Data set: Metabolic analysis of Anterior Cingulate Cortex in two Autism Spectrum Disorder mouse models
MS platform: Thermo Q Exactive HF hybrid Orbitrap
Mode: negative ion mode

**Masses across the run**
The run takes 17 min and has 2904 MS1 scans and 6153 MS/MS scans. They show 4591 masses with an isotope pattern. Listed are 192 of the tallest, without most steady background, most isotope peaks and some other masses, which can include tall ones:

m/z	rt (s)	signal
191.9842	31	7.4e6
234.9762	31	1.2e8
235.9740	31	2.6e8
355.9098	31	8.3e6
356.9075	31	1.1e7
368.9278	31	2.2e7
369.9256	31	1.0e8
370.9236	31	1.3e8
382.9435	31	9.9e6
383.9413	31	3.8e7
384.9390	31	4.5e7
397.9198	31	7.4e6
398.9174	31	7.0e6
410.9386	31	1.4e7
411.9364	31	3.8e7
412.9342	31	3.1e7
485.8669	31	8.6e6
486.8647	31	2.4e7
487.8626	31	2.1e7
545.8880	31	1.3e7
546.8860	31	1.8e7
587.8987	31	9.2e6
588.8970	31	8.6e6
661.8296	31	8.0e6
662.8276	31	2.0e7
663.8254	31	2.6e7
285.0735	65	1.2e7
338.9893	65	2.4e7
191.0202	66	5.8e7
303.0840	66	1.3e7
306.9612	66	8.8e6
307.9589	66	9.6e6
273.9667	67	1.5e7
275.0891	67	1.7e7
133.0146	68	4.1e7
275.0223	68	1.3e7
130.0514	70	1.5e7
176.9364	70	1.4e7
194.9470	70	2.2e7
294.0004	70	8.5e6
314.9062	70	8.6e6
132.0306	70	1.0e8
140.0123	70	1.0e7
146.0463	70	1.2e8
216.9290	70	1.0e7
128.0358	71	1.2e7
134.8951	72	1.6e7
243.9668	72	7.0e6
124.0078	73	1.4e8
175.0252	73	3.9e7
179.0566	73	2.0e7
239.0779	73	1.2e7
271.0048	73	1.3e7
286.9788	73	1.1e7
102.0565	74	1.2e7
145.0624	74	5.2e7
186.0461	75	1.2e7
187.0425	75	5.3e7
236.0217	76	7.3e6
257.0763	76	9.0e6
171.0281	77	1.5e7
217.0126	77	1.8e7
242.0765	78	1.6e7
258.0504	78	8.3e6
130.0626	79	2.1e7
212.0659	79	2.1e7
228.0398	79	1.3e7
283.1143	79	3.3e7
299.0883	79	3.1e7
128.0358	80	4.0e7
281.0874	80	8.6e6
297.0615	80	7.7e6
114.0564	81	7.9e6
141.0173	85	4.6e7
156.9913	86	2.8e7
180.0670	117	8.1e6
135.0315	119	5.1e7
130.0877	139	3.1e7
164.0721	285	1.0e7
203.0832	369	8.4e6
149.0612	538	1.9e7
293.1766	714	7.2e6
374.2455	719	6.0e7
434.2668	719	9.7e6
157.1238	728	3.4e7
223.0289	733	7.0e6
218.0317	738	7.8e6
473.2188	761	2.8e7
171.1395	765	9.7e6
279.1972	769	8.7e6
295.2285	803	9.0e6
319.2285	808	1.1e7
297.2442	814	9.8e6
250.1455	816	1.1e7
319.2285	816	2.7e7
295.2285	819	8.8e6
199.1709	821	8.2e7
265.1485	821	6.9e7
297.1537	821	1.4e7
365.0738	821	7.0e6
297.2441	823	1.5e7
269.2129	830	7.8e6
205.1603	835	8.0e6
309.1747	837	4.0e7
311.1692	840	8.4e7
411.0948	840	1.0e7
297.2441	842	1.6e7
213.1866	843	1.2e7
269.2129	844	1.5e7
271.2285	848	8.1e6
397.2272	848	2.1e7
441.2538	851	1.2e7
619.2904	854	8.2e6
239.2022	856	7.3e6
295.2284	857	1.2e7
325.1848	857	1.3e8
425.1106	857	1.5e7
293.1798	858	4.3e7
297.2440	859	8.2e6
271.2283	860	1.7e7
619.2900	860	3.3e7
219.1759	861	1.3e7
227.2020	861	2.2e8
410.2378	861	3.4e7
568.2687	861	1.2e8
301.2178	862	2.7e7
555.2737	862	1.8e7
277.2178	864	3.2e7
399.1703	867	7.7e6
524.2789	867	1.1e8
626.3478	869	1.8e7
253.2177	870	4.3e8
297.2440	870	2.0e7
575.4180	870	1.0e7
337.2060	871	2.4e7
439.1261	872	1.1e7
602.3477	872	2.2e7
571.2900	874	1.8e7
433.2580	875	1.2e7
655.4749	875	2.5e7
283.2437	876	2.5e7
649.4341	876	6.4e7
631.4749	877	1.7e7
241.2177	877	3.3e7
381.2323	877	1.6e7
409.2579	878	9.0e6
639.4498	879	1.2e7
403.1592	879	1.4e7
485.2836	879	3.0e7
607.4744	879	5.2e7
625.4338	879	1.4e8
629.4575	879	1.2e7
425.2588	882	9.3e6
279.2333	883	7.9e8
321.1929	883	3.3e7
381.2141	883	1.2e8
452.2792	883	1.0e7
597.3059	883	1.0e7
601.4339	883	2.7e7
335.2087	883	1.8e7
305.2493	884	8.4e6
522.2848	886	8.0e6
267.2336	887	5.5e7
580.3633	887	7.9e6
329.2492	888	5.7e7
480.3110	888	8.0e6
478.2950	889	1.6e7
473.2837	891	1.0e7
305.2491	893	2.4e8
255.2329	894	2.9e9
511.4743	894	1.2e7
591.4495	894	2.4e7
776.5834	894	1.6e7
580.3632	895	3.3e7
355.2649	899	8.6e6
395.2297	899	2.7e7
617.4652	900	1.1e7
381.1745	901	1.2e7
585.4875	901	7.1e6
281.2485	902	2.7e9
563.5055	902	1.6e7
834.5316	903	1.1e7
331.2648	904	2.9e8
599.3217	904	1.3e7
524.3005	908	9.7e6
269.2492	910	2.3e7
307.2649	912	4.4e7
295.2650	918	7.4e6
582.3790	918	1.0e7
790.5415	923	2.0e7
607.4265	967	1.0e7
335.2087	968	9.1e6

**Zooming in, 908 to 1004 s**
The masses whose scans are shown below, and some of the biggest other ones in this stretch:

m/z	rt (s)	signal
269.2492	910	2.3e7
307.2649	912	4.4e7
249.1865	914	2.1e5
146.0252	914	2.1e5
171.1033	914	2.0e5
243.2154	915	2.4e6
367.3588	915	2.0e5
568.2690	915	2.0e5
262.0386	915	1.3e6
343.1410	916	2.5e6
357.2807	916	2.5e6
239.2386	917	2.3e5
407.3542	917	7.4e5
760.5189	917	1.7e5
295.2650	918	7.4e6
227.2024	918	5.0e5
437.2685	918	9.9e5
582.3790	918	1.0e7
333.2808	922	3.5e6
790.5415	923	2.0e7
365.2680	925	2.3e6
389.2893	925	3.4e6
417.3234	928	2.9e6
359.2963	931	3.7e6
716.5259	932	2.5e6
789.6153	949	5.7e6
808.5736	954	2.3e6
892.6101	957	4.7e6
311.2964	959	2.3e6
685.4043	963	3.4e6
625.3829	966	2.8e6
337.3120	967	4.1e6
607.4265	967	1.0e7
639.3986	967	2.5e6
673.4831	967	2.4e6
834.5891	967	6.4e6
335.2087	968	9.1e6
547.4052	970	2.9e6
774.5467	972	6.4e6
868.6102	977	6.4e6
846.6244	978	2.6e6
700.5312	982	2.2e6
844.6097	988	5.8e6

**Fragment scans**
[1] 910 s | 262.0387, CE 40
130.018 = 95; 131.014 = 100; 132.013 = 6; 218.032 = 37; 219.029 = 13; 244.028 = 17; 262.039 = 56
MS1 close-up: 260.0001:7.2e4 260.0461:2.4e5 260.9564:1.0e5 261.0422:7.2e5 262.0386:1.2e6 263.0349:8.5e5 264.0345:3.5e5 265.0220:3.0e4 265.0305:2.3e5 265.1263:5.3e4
Reads as metal adduct ion. (p = 0.60)

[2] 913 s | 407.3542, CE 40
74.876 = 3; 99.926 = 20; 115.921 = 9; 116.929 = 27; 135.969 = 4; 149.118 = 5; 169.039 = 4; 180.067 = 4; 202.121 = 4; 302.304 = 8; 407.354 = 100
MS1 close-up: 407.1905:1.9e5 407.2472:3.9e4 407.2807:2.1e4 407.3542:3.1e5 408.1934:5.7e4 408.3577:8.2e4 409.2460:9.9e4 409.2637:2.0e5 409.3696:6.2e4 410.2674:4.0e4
Tentative composition C26H47O3-.

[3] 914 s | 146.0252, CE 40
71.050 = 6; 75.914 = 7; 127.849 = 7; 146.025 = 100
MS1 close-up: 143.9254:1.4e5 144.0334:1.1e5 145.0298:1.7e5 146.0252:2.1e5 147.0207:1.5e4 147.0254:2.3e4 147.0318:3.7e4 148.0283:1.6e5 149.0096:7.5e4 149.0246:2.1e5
C8H4NO2-; most likely C8H5NO2 as [M-H]-. No structure assigned.

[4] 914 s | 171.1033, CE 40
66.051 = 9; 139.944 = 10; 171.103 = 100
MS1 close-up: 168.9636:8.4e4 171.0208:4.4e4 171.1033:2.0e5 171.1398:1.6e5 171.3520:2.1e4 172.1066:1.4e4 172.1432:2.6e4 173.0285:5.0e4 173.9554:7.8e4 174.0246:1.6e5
Tentative composition C9H15O3-. This scan alone may not settle the call. The spectrum may be mixed.

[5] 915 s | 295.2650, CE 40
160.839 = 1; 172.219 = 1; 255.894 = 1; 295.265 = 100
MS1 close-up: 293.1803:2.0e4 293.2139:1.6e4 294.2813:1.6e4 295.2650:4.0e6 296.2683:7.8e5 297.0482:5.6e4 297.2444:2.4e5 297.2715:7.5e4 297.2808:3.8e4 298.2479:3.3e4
Ion formula C19H35O2-; adduct and structure open.

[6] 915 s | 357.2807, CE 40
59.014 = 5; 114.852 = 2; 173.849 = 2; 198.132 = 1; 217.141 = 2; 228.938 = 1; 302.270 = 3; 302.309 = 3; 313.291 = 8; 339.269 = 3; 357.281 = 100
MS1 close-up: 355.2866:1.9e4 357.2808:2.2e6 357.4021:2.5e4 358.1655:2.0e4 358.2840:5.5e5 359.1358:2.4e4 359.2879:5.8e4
A weak lead: FA 24:5, C24H38O2, [M-H]-.

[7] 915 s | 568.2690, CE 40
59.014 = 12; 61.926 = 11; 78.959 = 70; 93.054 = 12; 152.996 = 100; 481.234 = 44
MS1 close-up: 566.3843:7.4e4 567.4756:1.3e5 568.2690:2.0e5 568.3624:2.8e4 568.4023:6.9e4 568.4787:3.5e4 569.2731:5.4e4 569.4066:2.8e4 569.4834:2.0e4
Probably LPS 22:6, C28H44NO9P, as [M-H]-. (p = 0.85).
Annotated peaks: 152.996: C3H6O5P- | 78.959: O3P- | 59.014: C2H3O2-

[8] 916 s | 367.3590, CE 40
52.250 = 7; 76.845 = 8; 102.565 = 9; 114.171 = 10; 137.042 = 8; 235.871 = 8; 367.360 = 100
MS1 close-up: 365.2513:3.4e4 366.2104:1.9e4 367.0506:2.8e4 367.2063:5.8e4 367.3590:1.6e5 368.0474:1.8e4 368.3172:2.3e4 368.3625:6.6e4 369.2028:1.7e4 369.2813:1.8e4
Tentative composition C24H47O2-. This scan alone may not settle the call.

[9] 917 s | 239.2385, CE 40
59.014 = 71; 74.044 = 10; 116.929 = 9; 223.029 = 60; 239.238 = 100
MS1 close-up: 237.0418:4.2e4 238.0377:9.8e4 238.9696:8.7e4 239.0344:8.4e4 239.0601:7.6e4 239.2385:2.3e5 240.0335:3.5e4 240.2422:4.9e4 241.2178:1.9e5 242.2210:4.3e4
Tentative composition C16H31O-. This ion alone may not settle the call. Much of the strong signal is not assigned to this ion. The spectrum may be mixed.

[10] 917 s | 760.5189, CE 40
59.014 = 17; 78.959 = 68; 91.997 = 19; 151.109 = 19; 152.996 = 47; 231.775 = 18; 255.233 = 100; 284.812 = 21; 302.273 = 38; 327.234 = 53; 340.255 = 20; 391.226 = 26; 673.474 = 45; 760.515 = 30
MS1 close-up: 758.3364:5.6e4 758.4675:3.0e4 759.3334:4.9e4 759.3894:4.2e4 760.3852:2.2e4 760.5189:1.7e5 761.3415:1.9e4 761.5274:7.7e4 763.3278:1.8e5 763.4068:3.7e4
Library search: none. Formula: undetermined.

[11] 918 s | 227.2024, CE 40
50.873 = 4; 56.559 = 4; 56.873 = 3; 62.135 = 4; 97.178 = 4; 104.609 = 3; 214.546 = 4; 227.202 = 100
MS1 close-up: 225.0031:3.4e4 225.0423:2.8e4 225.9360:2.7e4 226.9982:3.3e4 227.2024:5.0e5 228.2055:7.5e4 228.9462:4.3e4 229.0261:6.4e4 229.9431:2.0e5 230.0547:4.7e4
Ion formula C14H27O2-; adduct and structure open. This scan alone may not settle the call.

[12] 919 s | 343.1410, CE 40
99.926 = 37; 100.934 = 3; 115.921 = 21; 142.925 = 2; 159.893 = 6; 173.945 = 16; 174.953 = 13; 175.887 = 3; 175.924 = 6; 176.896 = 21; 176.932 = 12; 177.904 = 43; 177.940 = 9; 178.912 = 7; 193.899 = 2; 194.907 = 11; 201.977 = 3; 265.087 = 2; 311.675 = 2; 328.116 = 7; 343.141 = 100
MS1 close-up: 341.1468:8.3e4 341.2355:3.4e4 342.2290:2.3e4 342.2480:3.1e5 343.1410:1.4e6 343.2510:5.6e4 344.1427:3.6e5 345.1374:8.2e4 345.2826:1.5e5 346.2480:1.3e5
Reads as metal adduct ion. (p = 0.76)

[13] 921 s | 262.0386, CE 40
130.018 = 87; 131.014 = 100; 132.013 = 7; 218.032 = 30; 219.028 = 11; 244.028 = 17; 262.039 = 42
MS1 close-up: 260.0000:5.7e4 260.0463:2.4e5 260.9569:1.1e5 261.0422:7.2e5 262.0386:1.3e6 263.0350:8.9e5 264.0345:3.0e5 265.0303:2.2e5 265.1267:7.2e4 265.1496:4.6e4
Reads as metal adduct ion. (p = 0.60)

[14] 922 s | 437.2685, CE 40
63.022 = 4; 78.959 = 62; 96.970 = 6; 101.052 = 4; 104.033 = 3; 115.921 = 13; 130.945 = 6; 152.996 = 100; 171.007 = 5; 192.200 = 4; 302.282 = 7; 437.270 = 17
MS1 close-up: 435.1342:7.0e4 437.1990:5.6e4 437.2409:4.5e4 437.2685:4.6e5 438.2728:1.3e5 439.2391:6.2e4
A weak lead: LPA 18:0, C21H43O7P, [M-H]-. (p = 0.65).
Annotated peaks: 437.270: precursor | 171.007: C3H8O6P- | 152.996: C3H6O5P- | 96.970: H2O4P- | 78.959: O3P-

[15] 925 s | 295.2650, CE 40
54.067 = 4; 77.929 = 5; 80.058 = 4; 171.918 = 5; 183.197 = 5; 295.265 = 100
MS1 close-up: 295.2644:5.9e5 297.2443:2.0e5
Ion formula C19H35O2-; adduct and structure open.

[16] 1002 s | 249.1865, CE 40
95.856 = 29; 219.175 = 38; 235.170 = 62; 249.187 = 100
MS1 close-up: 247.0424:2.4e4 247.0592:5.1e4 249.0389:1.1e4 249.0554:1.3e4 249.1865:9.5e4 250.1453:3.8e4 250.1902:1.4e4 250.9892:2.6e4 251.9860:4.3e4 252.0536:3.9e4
Ion formula C16H25O2-; adduct and structure open.

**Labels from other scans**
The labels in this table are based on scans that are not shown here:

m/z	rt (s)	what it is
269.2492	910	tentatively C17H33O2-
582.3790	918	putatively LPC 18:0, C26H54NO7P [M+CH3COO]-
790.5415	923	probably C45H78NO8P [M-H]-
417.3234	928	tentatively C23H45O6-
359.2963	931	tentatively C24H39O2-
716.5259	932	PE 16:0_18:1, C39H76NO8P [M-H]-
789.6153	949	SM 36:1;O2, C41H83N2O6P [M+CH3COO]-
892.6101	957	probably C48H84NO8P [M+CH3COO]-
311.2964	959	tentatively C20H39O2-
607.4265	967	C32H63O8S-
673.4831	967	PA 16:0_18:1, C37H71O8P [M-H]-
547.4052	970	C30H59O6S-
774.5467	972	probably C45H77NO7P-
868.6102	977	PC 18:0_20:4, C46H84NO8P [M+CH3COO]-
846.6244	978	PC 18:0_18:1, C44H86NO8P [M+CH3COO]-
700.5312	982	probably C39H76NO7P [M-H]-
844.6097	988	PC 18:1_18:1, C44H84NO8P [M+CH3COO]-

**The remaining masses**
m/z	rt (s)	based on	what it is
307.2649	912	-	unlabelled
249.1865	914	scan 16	probably C16H25O2-
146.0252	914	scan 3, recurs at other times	probably C8H5NO2 [M-H]- (perhaps background, or a peak's tail)
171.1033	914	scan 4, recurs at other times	tentatively C9H15O3- (the spectrum may be mixed) (perhaps background, or a peak's tail)
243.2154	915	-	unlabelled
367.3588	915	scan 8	tentatively C24H47O2-
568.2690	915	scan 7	likely LPS 22:6, C28H44NO9P [M-H]-
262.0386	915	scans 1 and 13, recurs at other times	probably a metal adduct ion (perhaps background, or a peak's tail)
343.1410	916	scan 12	probably a metal adduct ion
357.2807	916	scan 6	tentatively FA 24:5, C24H38O2 [M-H]-
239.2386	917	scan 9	tentatively C16H31O- (the spectrum may be mixed)
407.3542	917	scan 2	tentatively C26H47O3-
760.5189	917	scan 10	unlabelled
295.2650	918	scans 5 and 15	probably C19H35O2-
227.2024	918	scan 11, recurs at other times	probably C14H27O2- (perhaps background, or a peak's tail)
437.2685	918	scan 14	tentatively LPA 18:0, C21H43O7P [M-H]-
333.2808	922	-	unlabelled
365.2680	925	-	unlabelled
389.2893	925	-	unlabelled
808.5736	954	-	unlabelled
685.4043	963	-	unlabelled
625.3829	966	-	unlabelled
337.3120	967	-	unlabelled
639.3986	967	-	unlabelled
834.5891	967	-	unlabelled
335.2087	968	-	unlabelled